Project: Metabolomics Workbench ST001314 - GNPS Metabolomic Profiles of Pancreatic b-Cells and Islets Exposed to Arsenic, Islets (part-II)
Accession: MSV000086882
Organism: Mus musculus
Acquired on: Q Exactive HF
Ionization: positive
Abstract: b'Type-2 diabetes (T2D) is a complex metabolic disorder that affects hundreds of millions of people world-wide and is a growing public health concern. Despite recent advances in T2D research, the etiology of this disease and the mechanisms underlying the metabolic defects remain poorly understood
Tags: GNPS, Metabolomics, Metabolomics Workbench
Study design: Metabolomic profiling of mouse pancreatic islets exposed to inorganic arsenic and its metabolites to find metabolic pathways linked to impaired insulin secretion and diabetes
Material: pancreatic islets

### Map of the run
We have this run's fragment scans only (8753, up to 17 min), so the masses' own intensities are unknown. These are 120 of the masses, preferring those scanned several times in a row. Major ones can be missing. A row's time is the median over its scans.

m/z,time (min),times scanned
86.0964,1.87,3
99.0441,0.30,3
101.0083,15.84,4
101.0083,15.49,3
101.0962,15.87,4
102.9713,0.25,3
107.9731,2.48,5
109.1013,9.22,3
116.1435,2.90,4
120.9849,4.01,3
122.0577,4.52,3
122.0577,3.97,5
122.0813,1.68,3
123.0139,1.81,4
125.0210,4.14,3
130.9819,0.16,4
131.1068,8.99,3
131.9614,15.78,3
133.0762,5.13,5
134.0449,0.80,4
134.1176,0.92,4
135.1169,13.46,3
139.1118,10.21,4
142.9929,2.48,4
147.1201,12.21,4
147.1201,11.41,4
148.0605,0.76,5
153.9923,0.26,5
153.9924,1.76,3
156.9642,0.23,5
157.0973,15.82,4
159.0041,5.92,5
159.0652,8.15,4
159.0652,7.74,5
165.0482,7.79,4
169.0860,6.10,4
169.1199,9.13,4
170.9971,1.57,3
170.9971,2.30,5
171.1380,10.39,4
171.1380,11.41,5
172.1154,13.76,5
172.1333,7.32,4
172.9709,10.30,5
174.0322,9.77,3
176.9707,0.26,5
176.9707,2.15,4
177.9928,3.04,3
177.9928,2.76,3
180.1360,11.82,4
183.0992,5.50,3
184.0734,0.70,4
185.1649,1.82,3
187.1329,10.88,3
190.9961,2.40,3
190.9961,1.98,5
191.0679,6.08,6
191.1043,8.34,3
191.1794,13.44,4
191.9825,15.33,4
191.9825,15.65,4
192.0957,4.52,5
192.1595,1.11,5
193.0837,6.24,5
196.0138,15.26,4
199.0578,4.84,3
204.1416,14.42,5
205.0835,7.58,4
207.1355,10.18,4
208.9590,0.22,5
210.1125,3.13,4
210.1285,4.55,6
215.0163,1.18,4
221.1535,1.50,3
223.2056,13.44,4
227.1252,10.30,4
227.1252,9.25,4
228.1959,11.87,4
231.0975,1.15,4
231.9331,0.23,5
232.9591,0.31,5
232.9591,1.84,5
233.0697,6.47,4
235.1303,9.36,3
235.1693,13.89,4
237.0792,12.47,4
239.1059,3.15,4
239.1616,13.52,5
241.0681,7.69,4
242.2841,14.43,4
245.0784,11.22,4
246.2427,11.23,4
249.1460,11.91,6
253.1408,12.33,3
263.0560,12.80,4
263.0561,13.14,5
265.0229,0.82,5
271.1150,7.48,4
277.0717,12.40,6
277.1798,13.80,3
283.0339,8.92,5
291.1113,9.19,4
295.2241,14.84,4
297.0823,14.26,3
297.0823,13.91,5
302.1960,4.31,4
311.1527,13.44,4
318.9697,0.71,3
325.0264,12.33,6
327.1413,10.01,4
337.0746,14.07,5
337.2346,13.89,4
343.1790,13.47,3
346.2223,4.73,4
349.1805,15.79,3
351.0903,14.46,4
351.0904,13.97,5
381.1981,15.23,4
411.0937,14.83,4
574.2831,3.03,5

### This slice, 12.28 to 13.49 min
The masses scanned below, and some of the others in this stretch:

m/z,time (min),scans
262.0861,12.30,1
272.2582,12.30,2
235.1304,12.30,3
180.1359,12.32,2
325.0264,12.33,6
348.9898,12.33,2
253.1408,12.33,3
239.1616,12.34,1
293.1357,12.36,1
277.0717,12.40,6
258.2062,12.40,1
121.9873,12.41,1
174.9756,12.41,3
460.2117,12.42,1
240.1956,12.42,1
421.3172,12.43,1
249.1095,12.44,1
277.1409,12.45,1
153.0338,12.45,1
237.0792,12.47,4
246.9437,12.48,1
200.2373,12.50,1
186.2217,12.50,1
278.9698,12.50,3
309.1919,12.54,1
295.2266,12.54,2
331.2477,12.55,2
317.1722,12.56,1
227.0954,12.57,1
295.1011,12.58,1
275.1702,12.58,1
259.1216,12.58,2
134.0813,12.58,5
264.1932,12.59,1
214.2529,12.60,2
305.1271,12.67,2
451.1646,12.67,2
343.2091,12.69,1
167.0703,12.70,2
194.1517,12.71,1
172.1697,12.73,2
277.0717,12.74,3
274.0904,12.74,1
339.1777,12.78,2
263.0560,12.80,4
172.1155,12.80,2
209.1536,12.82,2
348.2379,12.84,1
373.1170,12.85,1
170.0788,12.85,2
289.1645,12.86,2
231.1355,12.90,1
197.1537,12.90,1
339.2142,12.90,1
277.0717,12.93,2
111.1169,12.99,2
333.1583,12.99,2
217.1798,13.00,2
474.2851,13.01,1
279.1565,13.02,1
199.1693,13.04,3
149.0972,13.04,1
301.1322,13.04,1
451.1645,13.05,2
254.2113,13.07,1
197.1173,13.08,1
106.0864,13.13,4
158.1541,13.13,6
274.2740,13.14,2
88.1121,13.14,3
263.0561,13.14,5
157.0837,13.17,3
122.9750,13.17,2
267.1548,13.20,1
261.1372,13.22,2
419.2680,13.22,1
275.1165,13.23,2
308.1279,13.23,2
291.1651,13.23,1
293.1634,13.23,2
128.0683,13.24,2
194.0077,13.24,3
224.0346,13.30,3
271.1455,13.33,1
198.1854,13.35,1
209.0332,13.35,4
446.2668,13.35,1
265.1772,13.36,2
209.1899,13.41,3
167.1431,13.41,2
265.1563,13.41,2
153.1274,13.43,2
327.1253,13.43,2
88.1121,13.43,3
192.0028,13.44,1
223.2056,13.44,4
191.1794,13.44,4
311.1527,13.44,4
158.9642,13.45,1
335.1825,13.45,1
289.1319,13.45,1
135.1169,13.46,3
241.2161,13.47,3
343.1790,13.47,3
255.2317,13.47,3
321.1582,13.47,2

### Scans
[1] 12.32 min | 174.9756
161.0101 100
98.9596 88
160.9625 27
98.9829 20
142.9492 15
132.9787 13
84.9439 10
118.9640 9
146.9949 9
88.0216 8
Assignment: Reads as inorganic or metal-containing ion.

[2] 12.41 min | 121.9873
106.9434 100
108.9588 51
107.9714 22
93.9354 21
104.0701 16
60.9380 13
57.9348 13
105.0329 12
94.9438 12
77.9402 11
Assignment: Reads as inorganic or metal-containing ion.

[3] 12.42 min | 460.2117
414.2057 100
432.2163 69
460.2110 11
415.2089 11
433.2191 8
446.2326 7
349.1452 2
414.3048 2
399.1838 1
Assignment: Neutral losses: CO to 432.2163, CH2O2 to 414.2057. Tentative formulas, best first: C28H30NO5+, score 0.90. The first would be C28H29NO5 as [M+H]+. If C28H30NO5+: assigned ions: 432.2163 C27H30NO4+, 414.2057 C27H28NO3+.

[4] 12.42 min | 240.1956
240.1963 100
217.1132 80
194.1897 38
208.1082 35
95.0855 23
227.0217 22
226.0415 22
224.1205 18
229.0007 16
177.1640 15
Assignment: Tentative composition C14H26NO2+.

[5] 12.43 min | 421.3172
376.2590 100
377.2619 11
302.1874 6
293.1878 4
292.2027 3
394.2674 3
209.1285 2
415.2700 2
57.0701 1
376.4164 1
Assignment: Neutral losses: C2H7N to 376.2590. Tentative formulas, best first: C23H41N4O3+, score 0.49.

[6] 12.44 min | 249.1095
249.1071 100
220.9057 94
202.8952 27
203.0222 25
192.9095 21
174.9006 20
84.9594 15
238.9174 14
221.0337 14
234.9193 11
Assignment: Unassigned.

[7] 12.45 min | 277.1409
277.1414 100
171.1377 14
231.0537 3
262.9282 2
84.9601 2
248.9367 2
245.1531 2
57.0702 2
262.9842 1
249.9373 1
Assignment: Unassigned.

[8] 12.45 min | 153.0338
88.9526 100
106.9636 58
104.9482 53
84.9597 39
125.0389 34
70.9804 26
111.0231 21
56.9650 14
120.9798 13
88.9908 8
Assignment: Neutral losses: CO to 125.0389, C2H2O to 111.0231.

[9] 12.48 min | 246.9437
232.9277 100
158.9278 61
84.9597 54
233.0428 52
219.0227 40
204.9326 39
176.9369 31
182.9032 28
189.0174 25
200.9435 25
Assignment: Reads as inorganic or metal-containing ion.

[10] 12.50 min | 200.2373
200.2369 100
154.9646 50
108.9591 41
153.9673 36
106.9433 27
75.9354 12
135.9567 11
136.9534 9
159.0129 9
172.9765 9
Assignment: Unknown.

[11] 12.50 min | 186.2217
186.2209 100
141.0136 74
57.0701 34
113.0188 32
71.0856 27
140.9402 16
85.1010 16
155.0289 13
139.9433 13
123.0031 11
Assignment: Composition C12H28N+; not identified further.

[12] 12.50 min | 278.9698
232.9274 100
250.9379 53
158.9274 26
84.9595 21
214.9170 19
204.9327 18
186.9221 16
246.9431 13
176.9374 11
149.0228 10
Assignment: Reads as inorganic or metal-containing ion.

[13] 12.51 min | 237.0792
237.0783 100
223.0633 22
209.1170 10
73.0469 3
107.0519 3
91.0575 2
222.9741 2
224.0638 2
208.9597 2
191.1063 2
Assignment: Reads as siloxane background ion.

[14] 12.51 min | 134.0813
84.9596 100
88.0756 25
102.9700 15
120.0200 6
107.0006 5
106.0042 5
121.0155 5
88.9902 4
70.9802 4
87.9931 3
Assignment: Tentative composition C5H12NO3+. This spectrum alone may not be enough to confirm it. Much of the strong signal is not assigned to this ion.

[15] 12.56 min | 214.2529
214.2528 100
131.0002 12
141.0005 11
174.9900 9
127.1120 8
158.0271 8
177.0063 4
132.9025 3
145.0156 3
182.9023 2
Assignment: Tentative composition C14H32N+.

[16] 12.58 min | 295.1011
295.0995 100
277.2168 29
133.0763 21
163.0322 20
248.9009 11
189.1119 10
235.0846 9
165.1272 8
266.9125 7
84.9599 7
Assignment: Unknown.

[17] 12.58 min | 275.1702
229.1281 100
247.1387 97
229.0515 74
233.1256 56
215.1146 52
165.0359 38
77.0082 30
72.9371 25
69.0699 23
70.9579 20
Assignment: Neutral losses: C2H4 to 247.1387, C2H6O to 229.1281.

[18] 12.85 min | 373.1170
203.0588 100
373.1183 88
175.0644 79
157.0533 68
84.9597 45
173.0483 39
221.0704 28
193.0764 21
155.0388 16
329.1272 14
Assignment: Reads as calcium adduct ion (CaC15H25O8+).

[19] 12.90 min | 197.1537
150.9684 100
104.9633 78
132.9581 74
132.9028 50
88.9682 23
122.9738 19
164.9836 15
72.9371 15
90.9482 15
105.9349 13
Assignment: Reads as inorganic or metal-containing ion.

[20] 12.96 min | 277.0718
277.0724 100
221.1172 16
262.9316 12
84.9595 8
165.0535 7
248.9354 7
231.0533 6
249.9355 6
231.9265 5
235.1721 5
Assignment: No confident match or formula.

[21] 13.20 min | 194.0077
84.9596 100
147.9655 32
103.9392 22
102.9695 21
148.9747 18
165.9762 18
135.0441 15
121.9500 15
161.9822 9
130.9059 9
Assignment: Reads as inorganic or metal-containing ion.

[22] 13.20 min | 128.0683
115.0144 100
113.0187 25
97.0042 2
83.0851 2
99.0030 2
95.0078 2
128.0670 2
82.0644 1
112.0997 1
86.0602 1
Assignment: Composition C4H11NNaO2+; not identified further. Another ion of the same compound would help confirm this. Much of the strong signal is not assigned to this ion.

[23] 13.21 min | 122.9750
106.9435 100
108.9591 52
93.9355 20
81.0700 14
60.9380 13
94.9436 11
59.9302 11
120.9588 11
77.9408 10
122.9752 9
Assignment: Reads as inorganic or metal-containing ion.

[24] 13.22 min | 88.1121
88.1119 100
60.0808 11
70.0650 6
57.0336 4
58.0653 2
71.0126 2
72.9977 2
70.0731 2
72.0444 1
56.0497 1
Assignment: C5H14N+; most likely C5H13N as [M+H]+. No structure assigned.

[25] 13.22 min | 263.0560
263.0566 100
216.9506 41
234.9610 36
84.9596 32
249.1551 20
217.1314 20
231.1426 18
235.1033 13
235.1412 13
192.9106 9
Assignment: Reads as inorganic or metal-containing ion. A better scan would help confirm this.

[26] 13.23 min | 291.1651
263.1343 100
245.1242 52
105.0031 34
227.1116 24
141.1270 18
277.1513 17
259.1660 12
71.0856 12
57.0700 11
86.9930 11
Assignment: Neutral losses: C2H4 to 263.1343, C2H6O to 245.1242.

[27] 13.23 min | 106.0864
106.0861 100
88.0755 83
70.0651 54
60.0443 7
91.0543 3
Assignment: [M+H]+ of C4H11NO2; probably Diethanolamine, OCCNCCO or a near isomer.
Peak formulas, by exact mass:
- 60.0443 C2H6NO+ (C2H6O lost)
- 70.0651 C4H8N+ (2 H2O lost)
- 88.0755 C4H10NO+ (H2O lost)
- 106.0861 C4H12NO2+ precursor
Chance of each structure for C4H11NO2 [M+H]+:
- Diethanolamine, OCCNCCO 0.46
- not listed 0.54

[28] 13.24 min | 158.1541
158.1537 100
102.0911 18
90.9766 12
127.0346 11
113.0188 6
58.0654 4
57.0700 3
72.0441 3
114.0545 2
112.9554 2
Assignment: Tentative composition C9H20NO+.

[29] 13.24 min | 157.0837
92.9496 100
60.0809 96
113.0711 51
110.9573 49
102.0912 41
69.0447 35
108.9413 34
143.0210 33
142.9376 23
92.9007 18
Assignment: Not annotated.

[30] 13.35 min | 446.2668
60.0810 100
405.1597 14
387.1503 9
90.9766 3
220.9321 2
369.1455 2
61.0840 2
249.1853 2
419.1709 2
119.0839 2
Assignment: Tentative formulas, best first: C22H41NO6P+, score 0.13.

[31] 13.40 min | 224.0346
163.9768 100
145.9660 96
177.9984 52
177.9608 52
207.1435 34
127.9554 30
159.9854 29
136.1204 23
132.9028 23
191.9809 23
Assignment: Reads as inorganic or metal-containing ion.

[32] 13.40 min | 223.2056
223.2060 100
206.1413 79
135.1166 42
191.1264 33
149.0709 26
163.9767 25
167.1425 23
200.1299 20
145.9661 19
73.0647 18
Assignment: C15H27O+; most likely C15H26O as [M+H]+. No structure assigned.

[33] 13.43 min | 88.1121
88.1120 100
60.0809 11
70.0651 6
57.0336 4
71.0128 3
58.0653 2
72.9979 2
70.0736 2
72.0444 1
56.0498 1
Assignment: C5H14N+; most likely C5H13N as [M+H]+. No structure assigned.

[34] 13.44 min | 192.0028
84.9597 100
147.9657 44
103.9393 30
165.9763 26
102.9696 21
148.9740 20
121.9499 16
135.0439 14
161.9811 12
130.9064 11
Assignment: Reads as inorganic or metal-containing ion.

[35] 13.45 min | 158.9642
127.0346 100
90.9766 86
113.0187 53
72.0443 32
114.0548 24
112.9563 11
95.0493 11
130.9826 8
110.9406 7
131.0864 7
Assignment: No confident match or formula.

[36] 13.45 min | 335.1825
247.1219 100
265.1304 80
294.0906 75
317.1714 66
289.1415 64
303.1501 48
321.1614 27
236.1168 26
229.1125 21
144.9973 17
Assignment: Neutral losses: H2O to 317.1714, C2H6O to 289.1415.

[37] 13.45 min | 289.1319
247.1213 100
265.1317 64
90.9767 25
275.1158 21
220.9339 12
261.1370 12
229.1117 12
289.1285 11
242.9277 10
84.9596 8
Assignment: Neutral losses: CO to 261.1370, C2H2O to 247.1213, C2H4O2 to 229.1117.

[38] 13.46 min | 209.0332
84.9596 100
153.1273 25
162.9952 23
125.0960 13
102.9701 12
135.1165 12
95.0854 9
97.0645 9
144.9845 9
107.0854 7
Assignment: Unassigned.

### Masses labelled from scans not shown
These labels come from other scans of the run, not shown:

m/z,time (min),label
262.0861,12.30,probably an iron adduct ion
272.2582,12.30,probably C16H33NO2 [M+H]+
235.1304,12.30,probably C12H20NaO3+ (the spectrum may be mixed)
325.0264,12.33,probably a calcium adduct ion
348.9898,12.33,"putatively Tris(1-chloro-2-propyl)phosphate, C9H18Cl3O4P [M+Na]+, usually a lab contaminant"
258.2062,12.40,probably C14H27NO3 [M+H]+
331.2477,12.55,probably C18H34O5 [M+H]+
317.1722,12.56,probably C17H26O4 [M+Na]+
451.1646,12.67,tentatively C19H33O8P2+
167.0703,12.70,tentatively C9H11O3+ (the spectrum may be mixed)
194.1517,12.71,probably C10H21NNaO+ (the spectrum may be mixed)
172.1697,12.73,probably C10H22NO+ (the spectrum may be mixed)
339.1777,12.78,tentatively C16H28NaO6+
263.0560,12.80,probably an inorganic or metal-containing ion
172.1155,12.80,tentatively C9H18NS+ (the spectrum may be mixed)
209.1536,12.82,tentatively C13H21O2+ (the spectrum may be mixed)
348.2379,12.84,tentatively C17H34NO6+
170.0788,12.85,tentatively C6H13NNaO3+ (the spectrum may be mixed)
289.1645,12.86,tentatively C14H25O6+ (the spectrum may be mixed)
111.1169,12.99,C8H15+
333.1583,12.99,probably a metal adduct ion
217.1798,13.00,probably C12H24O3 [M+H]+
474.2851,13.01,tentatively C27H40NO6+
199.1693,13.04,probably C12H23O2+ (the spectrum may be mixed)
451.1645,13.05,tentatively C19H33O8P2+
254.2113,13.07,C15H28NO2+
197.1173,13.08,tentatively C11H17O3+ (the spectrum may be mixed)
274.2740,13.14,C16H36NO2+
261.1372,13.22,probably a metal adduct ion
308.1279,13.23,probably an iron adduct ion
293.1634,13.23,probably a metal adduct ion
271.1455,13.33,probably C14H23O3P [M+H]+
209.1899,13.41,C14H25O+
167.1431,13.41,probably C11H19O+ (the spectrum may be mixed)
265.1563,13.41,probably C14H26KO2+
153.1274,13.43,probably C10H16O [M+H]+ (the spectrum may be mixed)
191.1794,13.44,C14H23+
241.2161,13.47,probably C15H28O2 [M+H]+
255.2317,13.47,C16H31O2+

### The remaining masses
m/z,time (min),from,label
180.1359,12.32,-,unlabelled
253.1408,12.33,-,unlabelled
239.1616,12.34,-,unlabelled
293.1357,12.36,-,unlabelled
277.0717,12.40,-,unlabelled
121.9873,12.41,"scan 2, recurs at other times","probably an inorganic or metal-containing ion (perhaps background, or a peak's tail)"
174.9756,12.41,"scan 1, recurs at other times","probably an inorganic or metal-containing ion (perhaps background, or a peak's tail)"
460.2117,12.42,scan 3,unlabelled
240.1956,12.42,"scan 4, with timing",probably [M+H-H2O]+ of the molecule that gives 258.2062 (C14H27NO3)
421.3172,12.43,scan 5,unlabelled
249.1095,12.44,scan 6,unlabelled
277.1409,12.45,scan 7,unlabelled
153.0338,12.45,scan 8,unlabelled
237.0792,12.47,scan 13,probably a siloxane background ion
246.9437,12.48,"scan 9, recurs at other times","probably an inorganic or metal-containing ion (perhaps background, or a peak's tail)"
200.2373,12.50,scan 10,unlabelled
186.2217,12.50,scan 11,probably C12H28N+
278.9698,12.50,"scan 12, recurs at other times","probably an inorganic or metal-containing ion (perhaps background, or a peak's tail)"
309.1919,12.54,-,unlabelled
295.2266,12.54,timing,probably [M+H-2H2O]+ of the molecule that gives 331.2477 (C18H34O5)
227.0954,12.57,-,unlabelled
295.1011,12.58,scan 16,unlabelled
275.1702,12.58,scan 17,unlabelled
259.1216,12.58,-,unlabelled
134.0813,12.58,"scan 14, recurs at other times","tentatively C5H12NO3+ (the spectrum may be mixed) (perhaps background, or a peak's tail)"
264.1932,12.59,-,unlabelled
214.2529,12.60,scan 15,tentatively C14H32N+
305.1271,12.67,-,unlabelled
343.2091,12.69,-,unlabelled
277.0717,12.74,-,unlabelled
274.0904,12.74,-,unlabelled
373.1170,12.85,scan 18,probably a calcium adduct ion
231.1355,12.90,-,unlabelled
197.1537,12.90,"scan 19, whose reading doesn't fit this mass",unlabelled
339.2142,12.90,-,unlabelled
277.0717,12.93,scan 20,unlabelled
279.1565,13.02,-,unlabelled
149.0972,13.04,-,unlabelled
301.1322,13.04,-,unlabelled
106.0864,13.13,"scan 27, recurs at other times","likely Diethanolamine or an isomer, C4H11NO2 [M+H]+, usually a lab contaminant (perhaps background, or a peak's tail)"
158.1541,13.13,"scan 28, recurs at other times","tentatively C9H20NO+ (perhaps background, or a peak's tail)"
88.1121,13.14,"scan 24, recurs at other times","probably C5H13N [M+H]+ (perhaps background, or a peak's tail)"
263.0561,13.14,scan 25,probably an inorganic or metal-containing ion
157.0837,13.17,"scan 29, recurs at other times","unlabelled (perhaps background, or a peak's tail)"
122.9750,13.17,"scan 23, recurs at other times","probably an inorganic or metal-containing ion (perhaps background, or a peak's tail)"
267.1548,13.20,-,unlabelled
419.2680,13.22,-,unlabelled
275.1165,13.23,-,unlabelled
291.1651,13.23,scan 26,unlabelled
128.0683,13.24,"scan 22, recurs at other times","probably C4H11NNaO2+ (the spectrum may be mixed) (perhaps background, or a peak's tail)"
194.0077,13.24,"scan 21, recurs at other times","probably an inorganic or metal-containing ion (perhaps background, or a peak's tail)"
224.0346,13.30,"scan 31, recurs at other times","probably an inorganic or metal-containing ion (perhaps background, or a peak's tail)"
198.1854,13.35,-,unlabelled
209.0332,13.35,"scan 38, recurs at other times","unlabelled (perhaps background, or a peak's tail)"
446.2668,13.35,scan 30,unlabelled
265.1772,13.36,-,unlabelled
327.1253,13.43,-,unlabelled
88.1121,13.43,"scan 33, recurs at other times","probably C5H13N [M+H]+ (perhaps background, or a peak's tail)"
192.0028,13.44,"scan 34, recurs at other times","probably an inorganic or metal-containing ion (perhaps background, or a peak's tail)"
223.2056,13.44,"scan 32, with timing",probably [M+H-H2O]+ of the molecule that gives 241.2161 (C15H28O2)
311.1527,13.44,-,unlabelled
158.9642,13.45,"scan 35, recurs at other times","unlabelled (perhaps background, or a peak's tail)"
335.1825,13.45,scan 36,unlabelled
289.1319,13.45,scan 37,unlabelled
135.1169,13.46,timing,probably [M+H-H2O]+ of the molecule that gives 153.1274 (C10H16O)
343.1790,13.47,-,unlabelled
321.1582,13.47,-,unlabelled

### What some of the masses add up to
- At 12.40 min, 2 masses probably come from one molecule, C14H27NO3: 258.2062 [M+H]+ and 240.1956 [M+H-H2O]+.
- At 12.55 min, 2 masses probably come from one molecule, C18H34O5: 331.2477 [M+H]+ and 295.2266 [M+H-2H2O]+.
- At 13.43 min, 2 masses probably come from one molecule, C10H16O: 153.1274 [M+H]+ and 135.1169 [M+H-H2O]+.
- At 13.47 min, 2 masses probably come from one molecule, C15H28O2: 241.2161 [M+H]+ and 223.2056 [M+H-H2O]+.